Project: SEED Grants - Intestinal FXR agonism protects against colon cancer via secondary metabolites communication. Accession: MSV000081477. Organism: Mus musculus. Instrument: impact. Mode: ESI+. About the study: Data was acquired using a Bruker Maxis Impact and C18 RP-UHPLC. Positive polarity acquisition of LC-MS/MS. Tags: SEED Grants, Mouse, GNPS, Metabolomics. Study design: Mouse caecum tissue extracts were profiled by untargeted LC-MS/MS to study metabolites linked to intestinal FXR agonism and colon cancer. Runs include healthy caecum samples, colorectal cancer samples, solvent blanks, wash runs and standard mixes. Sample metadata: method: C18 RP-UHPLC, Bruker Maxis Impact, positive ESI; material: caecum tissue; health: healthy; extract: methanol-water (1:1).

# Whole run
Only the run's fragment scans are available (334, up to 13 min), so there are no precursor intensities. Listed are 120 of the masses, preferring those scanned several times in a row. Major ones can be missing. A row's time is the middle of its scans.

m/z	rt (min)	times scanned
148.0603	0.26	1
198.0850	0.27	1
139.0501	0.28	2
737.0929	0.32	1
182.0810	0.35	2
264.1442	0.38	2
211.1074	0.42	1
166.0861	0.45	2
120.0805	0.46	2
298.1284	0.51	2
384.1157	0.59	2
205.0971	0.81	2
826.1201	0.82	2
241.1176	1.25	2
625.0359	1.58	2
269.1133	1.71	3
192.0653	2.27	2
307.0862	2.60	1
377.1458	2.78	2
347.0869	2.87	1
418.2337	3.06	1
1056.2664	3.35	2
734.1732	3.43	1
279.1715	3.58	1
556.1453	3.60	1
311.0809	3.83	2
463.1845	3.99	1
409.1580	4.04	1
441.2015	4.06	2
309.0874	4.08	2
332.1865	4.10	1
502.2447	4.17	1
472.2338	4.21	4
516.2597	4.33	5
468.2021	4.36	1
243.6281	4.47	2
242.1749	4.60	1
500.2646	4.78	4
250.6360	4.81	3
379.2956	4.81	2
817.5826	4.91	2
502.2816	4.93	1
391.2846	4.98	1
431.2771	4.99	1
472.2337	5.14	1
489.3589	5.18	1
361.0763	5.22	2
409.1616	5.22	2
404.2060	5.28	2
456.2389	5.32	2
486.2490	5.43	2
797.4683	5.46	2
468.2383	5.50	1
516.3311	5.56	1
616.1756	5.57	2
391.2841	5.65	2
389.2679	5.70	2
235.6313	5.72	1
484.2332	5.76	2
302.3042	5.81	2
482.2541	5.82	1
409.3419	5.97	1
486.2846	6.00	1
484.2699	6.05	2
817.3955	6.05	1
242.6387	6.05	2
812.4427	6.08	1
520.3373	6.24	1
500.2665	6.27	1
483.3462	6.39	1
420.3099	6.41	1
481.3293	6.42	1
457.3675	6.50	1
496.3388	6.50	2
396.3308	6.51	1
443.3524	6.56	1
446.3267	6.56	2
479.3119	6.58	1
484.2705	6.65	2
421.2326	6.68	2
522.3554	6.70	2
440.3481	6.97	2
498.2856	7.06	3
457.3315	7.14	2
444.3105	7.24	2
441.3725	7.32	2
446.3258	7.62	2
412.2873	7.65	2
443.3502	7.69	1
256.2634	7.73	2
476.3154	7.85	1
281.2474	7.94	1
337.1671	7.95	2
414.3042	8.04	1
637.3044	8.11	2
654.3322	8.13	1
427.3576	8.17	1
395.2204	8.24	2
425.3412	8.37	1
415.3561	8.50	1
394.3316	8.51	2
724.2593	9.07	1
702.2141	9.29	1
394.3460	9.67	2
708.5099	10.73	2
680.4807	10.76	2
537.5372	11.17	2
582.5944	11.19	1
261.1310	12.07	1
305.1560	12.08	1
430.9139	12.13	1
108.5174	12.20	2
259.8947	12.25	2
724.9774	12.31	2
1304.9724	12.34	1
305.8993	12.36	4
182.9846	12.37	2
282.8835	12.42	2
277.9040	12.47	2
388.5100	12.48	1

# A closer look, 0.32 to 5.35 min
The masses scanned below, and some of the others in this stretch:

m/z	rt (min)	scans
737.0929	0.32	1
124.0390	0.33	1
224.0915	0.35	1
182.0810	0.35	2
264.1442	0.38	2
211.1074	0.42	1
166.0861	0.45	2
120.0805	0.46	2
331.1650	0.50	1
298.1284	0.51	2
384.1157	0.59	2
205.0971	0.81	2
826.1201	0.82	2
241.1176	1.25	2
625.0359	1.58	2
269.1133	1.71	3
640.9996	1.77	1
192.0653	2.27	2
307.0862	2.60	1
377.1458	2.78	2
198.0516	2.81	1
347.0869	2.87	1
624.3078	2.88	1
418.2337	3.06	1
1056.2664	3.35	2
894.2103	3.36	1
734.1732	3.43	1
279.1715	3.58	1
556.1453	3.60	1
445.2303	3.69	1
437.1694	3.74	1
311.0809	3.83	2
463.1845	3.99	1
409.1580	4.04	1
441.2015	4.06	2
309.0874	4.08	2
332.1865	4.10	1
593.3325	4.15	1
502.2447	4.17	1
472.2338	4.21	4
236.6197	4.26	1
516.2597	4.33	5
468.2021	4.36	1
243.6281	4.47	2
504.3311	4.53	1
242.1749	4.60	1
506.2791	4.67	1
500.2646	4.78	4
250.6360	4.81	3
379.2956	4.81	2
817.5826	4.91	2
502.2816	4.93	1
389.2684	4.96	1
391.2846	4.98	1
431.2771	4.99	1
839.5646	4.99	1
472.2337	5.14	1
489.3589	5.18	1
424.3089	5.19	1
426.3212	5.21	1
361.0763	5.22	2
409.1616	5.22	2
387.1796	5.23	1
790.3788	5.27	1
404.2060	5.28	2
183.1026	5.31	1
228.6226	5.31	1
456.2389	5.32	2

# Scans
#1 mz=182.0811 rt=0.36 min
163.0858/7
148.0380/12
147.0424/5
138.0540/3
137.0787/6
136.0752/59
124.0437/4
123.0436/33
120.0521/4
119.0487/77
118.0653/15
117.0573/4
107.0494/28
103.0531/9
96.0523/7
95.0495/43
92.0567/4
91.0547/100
Tentatively Tyrosine, NC(Cc1ccc(O)cc1)C(=O)O (C9H11NO3, [M+H]+). Estimated probability 0.61.
Peak formulas, by exact mass:
91.0547 C7H7+ loss of C2H5NO3
95.0495 C6H7O+ loss of C3H5NO2
103.0531 C8H7+ loss of CH5NO3
107.0494 C7H7O+ loss of C2H5NO2
118.0653 C8H8N+ loss of CH2O2 + H2O
119.0487 C8H7O+ loss of CH5NO2
123.0436 C7H7O2+ loss of C2H5NO
136.0752 C8H10NO+ loss of CH2O2
148.0380 C8H6NO2+
Ranked candidates for C9H11NO3 [M+H]+:
0.61 Tyrosine, NC(Cc1ccc(O)cc1)C(=O)O
0.39 something else

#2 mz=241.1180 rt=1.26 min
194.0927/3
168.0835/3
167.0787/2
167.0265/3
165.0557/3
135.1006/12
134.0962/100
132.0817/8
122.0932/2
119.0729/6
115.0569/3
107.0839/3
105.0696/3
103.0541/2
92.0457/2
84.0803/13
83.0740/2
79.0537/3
Best ion formula, uncertain: C11H17N2O4+. A better scan would help confirm this. Estimated probability 0.75.
Peak formulas, by exact mass:
84.0803 C5H10N+ loss of C6H7NO4
134.0962 C9H12N+ loss of C2H5NO4

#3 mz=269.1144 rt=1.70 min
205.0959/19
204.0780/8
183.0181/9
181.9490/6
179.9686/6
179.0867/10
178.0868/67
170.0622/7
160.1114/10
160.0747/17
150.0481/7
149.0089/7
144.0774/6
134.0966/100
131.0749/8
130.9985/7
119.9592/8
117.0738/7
Composition C12H17N2O5+; not identified further. A better scan would help confirm this. Estimated probability 0.91.
Peak formulas, by exact mass:
134.0966 C9H12N+ loss of C3H5NO5
160.0747 C10H10NO+ loss of C2H7NO4
160.1114 C11H14N+ loss of CH3NO5
178.0868 C10H12NO2+ loss of C2H5NO3
205.0959 C11H13N2O2+ loss of CH2O2 + H2O

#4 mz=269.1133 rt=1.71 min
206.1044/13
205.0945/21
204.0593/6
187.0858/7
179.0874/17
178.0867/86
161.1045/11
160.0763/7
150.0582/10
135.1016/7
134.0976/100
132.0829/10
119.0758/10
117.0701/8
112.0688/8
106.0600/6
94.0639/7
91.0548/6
Composition C12H17N2O5+; not identified further. A better scan would help confirm this.

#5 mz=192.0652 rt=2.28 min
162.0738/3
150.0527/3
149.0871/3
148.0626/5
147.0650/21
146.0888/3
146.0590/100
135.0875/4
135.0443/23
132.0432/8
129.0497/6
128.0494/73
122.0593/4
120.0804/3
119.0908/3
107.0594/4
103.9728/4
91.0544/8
Likely (2-oxo-2,3-dihydro-1H-indol-3-yl)acetic acid, O=C(O)CC1C(O)=Nc2ccccc21 (C10H9NO3, [M+H]+). Estimated probability 0.85.
Peak formulas, by exact mass:
91.0544 C7H7+ benzyl/tropylium
122.0593 C7H8NO+ loss of C3H2O2
128.0494 C9H6N+ loss of CH2O2 + H2O
132.0432 C8H6NO+ (piece *C1C(O)=Nc2ccccc21)
135.0443 C8H7O2+ loss of C2H3NO
146.0590 C9H8NO+ loss of CH2O2
Ranked candidates for C10H9NO3 [M+H]+:
0.85 (2-oxo-2,3-dihydro-1H-indol-3-yl)acetic acid, O=C(O)CC1C(O)=Nc2ccccc21
0.15 something else

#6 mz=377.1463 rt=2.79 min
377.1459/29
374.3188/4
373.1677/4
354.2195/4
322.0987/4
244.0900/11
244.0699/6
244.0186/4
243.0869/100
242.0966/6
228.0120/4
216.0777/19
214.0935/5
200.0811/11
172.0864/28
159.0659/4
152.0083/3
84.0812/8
Tentatively Riboflavin, Cc1cc2nc3c(=O)[nH]c(=O)nc-3n(CC(O)C(O)C(O)CO)c2cc1C (C17H20N4O6, [M+H]+). Estimated probability 0.58.
Peak formulas, by exact mass:
84.0812 C5H10N+
172.0864 C10H10N3+
200.0811 C11H10N3O+ loss of C6H11NO5
216.0777 C13H12O3+•
243.0869 C12H11N4O2+ loss of C5H10O4
377.1459 C17H21N4O6+ (precursor)
Ranked candidates for C17H20N4O6 [M+H]+:
0.58 Riboflavin, Cc1cc2nc3c(=O)[nH]c(=O)nc-3n(CC(O)C(O)C(O)CO)c2cc1C
0.06 Cc1ccc2c(nc3c(=O)[nH]c(=O)nc-3n2CC(O)C(O)C(O)CO)c1C
0.36 something else

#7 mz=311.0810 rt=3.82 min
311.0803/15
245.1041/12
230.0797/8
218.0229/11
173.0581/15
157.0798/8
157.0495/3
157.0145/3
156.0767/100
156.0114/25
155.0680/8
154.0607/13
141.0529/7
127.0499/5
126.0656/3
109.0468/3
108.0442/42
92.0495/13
Likely Sulfadimethoxine, COc1cc(NS(=O)(=O)c2ccc(N)cc2)nc(OC)n1 (C12H14N4O4S, [M+H]+). Estimated probability 0.78.
Peak formulas, by exact mass:
92.0495 C6H6N+ (piece *c1ccc(N)cc1)
108.0442 C6H6NO+
127.0499 C5H7N2O2+ loss of C7H8N2O2S
154.0607 C6H8N3O2+ (piece *Nc1cc(OC)nc(OC)n1)
156.0114 C6H6NO2S+ (piece *S(=O)(=O)c1ccc(N)cc1)
156.0767 C6H10N3O2+ (piece *Nc1cc(OC)nc(OC)n1)
173.0581 C9H7N3O+•
218.0229 C6H8N3O4S+ (piece *S(=O)(=O)Nc1cc(OC)nc(OC)n1)
311.0803 C12H15N4O4S+ (precursor)
Ranked candidates for C12H14N4O4S [M+H]+:
0.78 Sulfadimethoxine, COc1cc(NS(=O)(=O)c2ccc(N)cc2)nc(OC)n1
0.09 sulphamoprine, COc1cc(OC)nc(NS(=O)(=O)c2ccc(N)cc2)n1
0.05 Sulfadoxine, COc1ncnc(NS(=O)(=O)c2ccc(N)cc2)c1OC
0.08 something else

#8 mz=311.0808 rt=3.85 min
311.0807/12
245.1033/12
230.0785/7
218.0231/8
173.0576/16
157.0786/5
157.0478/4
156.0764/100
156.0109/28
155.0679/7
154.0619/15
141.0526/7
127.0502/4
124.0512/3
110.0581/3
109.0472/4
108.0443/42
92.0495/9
Likely Sulfadimethoxine, COc1cc(NS(=O)(=O)c2ccc(N)cc2)nc(OC)n1 (C12H14N4O4S, [M+H]+). Estimated probability 0.77. Likely class: Benzene and substituted derivatives.
Peak formulas, by exact mass:
92.0495 C6H6N+ (piece *c1ccc(N)cc1)
108.0443 C6H6NO+
127.0502 C5H7N2O2+ loss of C7H8N2O2S
154.0619 C8H10O3+•
156.0109 C6H6NO2S+ (piece *S(=O)(=O)c1ccc(N)cc1)
156.0764 C6H10N3O2+ (piece *Nc1cc(OC)nc(OC)n1)
173.0576 C9H7N3O+•
218.0231 C6H8N3O4S+ (piece *S(=O)(=O)Nc1cc(OC)nc(OC)n1)
245.1033 C12H13N4O2+ loss of H2O2S
311.0807 C12H15N4O4S+ (precursor)
Ranked candidates for C12H14N4O4S [M+H]+:
0.77 Sulfadimethoxine, COc1cc(NS(=O)(=O)c2ccc(N)cc2)nc(OC)n1
0.09 sulphamoprine, COc1cc(OC)nc(NS(=O)(=O)c2ccc(N)cc2)n1
0.05 Sulfadoxine, COc1ncnc(NS(=O)(=O)c2ccc(N)cc2)c1OC
0.09 something else

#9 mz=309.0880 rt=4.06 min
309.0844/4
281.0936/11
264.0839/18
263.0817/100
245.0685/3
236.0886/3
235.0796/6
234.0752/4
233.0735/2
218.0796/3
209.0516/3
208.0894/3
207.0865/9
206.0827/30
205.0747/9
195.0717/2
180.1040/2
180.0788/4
C17H13N2O4+; most likely C17H12N2O4 as [M+H]+. No structure assigned. A better scan would help confirm this. Estimated probability 0.82.
Peak formulas, by exact mass:
205.0747 C14H9N2+ loss of C3H4O4
206.0827 C14H10N2+•
263.0817 C16H11N2O2+ loss of CH2O2
309.0844 C17H13N2O4+ (precursor)
Ranked candidates for C17H12N2O4 [M+H]+:
0.38 Flazin, O=C(O)c1cc2c([nH]c3ccccc32)c(-c2ccc(CO)o2)n1
0.07 Chaetominedione, O=c1[nH]c(O)c2cc3ccccc3nc2c1-c1ccc(CO)o1
0.55 something else

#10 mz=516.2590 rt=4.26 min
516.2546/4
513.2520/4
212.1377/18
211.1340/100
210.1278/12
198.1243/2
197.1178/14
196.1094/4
Best ion formula, uncertain: C28H38NO8+. A better scan would help confirm this.

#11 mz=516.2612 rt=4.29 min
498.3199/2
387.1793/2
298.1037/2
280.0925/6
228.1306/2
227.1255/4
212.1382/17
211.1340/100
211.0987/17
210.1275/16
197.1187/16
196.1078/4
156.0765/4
Best ion formula, uncertain: C28H38NO8+. A better scan would help confirm this.

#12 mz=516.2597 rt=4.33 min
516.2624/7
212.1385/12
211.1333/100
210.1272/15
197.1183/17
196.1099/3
Best ion formula, uncertain: C28H38NO8+. A better scan would help confirm this. Estimated probability 0.69.
Peak formulas, by exact mass:
210.1272 C15H16N+
211.1333 C12H19O3+
516.2624 C28H38NO8+ (precursor)

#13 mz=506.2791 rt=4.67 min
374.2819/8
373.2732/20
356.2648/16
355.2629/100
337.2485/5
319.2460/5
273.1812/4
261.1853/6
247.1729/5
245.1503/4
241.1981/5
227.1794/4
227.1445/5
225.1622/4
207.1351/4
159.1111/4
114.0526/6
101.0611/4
Composition C24H44NO8S+; not identified further. A better scan would help confirm this.

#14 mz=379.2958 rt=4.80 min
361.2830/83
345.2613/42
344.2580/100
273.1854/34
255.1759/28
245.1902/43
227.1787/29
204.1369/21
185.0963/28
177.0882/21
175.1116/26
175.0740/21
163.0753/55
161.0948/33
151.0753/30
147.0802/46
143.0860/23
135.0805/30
Best ion formula, uncertain: C22H39N2O3+. Estimated probability 0.54.
Peak formulas, by exact mass:
135.0805 C9H11O+
143.0860 C11H11+
147.0802 C10H11O+
151.0753 C9H11O2+
161.0948 C11H13O+
163.0753 C10H11O2+
175.0740 C11H11O2+
175.1116 C12H15O+
185.0963 C13H13O+
204.1369 C13H18NO+ loss of C9H21NO2
245.1902 C17H25O+ loss of C5H14N2O2
344.2580 C22H34NO2+ loss of H2O + NH3
361.2830 C22H37N2O2+ loss of H2O

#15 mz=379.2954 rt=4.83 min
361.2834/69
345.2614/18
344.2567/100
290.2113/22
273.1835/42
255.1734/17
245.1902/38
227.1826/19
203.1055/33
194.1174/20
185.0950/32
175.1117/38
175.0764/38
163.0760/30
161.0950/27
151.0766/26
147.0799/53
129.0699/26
Best ion formula, uncertain: C22H39N2O3+. Estimated probability 0.54.
Peak formulas, by exact mass:
129.0699 C10H9+
147.0799 C10H11O+
161.0950 C11H13O+
175.1117 C12H15O+
185.0950 C13H13O+
194.1174 C11H16NO2+ loss of C11H23NO
203.1055 C13H15O2+
245.1902 C17H25O+ loss of C5H14N2O2
290.2113 C18H28NO2+ loss of C4H11NO
344.2567 C22H34NO2+ loss of H2O + NH3
361.2834 C22H37N2O2+ loss of H2O

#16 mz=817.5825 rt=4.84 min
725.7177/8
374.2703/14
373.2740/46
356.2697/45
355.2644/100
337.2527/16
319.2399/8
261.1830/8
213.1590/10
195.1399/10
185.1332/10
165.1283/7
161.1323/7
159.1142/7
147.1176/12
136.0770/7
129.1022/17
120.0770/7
Small ions: 161.1323 C12H17+, 129.1022 C6H13N2O+.

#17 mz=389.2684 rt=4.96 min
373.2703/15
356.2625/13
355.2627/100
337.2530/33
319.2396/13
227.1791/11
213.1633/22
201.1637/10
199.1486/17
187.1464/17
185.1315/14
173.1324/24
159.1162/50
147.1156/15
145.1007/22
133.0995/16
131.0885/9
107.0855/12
Composition C24H37O4+; not identified further.

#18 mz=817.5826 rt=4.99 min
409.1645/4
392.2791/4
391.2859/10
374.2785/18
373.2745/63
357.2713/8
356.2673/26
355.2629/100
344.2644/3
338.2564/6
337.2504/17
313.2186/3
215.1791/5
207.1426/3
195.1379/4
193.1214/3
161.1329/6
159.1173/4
Composition C48H81O10+; not identified further.

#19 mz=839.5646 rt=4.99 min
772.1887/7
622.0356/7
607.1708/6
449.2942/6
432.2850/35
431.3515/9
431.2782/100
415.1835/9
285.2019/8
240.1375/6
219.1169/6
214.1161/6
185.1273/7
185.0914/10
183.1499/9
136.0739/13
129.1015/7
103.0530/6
Best ion formula, uncertain: C48H80NaO10+. Estimated probability 0.87.
Peak formulas, by exact mass:
103.0530 C8H7+
219.1169 C17H15+
285.2019 C14H30NaO4+
431.2782 C26H39O5+
431.3515 C28H47O3+

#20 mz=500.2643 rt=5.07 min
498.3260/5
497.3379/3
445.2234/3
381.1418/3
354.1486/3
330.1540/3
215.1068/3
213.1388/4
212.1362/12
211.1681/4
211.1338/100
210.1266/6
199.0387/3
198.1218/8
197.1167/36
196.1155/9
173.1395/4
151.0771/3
Best ion formula, uncertain: C28H38NO7+. A better scan would help confirm this.

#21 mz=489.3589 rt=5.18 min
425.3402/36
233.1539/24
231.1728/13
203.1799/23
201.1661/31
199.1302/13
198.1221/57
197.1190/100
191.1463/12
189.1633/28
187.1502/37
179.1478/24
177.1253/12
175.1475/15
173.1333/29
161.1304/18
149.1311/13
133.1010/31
Best ion formula, uncertain: C30H49O5+. A better scan would help confirm this.

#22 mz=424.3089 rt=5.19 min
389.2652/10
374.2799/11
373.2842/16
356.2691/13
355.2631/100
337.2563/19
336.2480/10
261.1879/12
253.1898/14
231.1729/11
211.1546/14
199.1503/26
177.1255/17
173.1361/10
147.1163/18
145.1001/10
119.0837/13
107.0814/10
Small ions: 147.1163 C11H15+, 107.0814 C3H11N2O2+.

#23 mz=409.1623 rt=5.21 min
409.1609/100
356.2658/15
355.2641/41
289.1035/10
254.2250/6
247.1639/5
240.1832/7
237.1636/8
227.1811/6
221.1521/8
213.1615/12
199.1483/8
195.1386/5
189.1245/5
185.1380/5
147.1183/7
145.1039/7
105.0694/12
Best ion formula, uncertain: C22H26NaO6+.

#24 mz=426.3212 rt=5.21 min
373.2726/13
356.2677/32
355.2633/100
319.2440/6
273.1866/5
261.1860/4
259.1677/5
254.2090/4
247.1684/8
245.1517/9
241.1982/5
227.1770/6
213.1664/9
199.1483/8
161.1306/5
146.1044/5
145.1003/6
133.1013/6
Tentatively cholic acid, CC(CCC(=O)O)C1CCC2C3C(O)CC4CC(O)CCC4(C)C3CC(O)C12C or a related isomer (C24H40O5, [M+NH4]+). A better scan would help confirm this. Estimated probability 0.65.
Peak formulas, by exact mass:
133.1013 C10H13+
145.1003 C11H13+
199.1483 C15H19+
355.2633 C24H35O2+
373.2726 C24H37O3+ loss of 2 H2O + NH3
Ranked candidates for C24H40O5 [M+NH4]+:
0.09 Muricholic acid, CC(CCC(=O)O)C1CCC2C3C(O)C(O)C4CC(O)CCC4(C)C3CCC12C
0.09 cholic acid, CC(CCC(=O)O)C1CCC2C3C(O)CC4CC(O)CCC4(C)C3CC(O)C12C
0.03 CC(C(=O)O)C(C)C1CCC2C3C(O)CC4CC(O)CCC4(C)C3CC(O)C12C
0.79 something else

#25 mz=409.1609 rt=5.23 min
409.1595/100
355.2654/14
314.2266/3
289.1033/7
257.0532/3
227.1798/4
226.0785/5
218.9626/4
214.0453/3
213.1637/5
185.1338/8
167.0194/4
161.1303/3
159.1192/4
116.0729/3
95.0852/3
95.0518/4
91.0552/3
Best ion formula, uncertain: C22H26NaO6+. A better scan would help confirm this.

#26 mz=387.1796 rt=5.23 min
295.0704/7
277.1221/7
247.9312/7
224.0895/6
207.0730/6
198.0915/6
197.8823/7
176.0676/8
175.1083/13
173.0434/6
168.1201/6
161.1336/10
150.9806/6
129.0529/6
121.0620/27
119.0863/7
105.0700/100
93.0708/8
C22H27O6+; most likely C22H26O6 as [M+H]+. No structure assigned. Estimated probability 0.76.
Peak formulas, by exact mass:
105.0700 C8H9+
173.0434 C7H9O5+
277.1221 C19H17O2+
Ranked candidates for C22H26O6 [M+H]+:
0.44 Cc1ccc(C2OC3COC(c4ccc(C)cc4)OC3C(C(O)CO)O2)cc1
0.10 Cc1cccc(C2OC3COC(c4cccc(C)c4)OC3C(C(O)CO)O2)c1
0.06 Cc1ccc(C2OC3COC(c4ccccc4C)OC3C(C(O)CO)O2)cc1
0.04 Cc1ccccc1C1OC2COC(c3ccccc3C)OC2C(C(O)CO)O1
0.36 something else

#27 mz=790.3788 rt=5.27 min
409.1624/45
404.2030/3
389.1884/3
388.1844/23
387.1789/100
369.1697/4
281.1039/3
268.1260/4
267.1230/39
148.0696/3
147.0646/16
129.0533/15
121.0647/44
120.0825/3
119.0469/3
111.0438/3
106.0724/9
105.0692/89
Comes out with scan 26, and together they fit one molecule, C22H26O6, as [M+H]+ there and [2M+NH4]+ here. That would make the ion C44H56NO12+.
Peak formulas, by exact mass:
105.0692 C8H9+
121.0647 C8H9O+
147.0646 C6H11O4+
267.1230 C14H19O5+
387.1789 C22H27O6+
409.1624 C24H25O6+

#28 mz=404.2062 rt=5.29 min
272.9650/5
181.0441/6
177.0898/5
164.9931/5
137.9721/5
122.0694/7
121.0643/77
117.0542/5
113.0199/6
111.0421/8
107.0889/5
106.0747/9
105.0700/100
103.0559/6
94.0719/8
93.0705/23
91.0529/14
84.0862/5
Elutes with scan 26, and the two masses fit one molecule, C22H26O6, as [M+H]+ there and [M+NH4]+ here. That would make the ion C22H30NO6+.
Peak formulas, by exact mass:
93.0705 C7H9+
105.0700 C8H9+
117.0542 C5H9O3+
121.0643 C8H9O+
177.0898 C11H13O2+

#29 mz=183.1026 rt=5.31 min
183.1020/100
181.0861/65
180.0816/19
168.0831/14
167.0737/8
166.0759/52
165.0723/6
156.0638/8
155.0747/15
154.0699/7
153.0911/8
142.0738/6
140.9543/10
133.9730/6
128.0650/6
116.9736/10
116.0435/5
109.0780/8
Precursor loses NH3 to 166.0759, CH2O to 153.0911. Small ions: 153.0911 C9H13O2+.

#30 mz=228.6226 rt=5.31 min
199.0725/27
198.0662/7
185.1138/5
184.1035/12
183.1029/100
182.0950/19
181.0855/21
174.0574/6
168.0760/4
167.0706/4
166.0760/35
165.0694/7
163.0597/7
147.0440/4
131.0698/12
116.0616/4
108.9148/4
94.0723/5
No confident match or formula.

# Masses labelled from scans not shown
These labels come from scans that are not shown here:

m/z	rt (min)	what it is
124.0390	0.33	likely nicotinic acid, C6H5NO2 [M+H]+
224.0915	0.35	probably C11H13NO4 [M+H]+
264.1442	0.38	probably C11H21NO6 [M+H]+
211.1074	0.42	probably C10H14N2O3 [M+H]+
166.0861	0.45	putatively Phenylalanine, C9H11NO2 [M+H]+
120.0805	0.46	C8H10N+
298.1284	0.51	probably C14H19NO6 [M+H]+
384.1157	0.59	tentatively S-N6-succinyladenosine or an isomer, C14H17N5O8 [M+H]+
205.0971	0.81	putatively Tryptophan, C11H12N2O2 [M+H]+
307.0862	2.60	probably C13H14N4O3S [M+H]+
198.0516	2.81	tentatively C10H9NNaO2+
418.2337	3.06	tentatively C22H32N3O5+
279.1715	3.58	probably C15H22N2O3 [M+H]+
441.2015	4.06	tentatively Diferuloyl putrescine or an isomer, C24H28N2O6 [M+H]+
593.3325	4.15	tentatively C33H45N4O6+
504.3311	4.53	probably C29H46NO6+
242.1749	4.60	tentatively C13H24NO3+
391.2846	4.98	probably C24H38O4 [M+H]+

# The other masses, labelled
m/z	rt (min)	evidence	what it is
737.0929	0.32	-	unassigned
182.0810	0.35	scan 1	tentatively Tyrosine, C9H11NO3 [M+H]+
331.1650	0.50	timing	probably [2M+H]+ of the molecule that gives 166.0861 (putatively Phenylalanine)
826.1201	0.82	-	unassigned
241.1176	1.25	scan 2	tentatively C11H17N2O4+
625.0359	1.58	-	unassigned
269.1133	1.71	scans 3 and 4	probably C12H17N2O5+
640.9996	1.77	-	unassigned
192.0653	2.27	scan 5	likely (2-oxo-2,3-dihydro-1H-indol-3-yl)acetic acid, C10H9NO3 [M+H]+
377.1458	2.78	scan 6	tentatively Riboflavin, C17H20N4O6 [M+H]+
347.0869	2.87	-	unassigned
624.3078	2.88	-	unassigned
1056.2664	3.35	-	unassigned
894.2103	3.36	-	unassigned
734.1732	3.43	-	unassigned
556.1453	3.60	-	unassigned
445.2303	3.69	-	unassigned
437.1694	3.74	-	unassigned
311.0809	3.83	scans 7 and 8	likely Sulfadimethoxine, C12H14N4O4S [M+H]+, often an added standard
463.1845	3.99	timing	probably [M+Na]+ of the molecule that gives 441.2015 (tentatively Diferuloyl putrescine or an isomer)
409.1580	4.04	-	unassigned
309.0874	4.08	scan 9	probably C17H12N2O4 [M+H]+
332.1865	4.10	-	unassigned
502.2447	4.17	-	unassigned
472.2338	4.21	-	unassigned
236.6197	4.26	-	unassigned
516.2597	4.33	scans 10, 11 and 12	tentatively C28H38NO8+
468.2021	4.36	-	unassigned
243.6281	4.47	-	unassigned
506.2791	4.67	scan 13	probably C24H44NO8S+
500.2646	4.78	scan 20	tentatively C28H38NO7+
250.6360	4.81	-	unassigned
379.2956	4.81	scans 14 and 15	tentatively C22H39N2O3+
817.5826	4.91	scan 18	probably C48H81O10+
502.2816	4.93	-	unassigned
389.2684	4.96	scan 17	probably C24H37O4+
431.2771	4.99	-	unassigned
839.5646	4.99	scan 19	tentatively C48H80NaO10+
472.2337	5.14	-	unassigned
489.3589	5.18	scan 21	tentatively C30H49O5+
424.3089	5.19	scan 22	unassigned
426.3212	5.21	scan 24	tentatively cholic acid or an isomer, C24H40O5 [M+NH4]+
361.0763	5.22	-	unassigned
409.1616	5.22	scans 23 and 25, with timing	probably [M+Na]+ of the molecule that gives 387.1796 (C22H26O6)
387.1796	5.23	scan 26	probably C22H26O6 [M+H]+
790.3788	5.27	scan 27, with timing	probably [2M+NH4]+ of the molecule that gives 387.1796 (C22H26O6)
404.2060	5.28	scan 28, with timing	probably [M+NH4]+ of the molecule that gives 387.1796 (C22H26O6)
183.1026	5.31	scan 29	unassigned
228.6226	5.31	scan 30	unassigned
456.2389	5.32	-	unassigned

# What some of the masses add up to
- At 0.45 min, 2 masses probably come from one molecule, putatively Phenylalanine (C9H11NO2): 166.0861 [M+H]+ and 331.1650 [2M+H]+.
- At 4.06 min, 2 masses probably come from one molecule, tentatively Diferuloyl putrescine or an isomer (C24H28N2O6): 441.2015 [M+H]+ and 463.1845 [M+Na]+.
- At 5.23 min, 4 masses probably come from one molecule, C22H26O6: 387.1796 [M+H]+, 409.1616 [M+Na]+, 404.2060 [M+NH4]+ and 790.3788 [2M+NH4]+.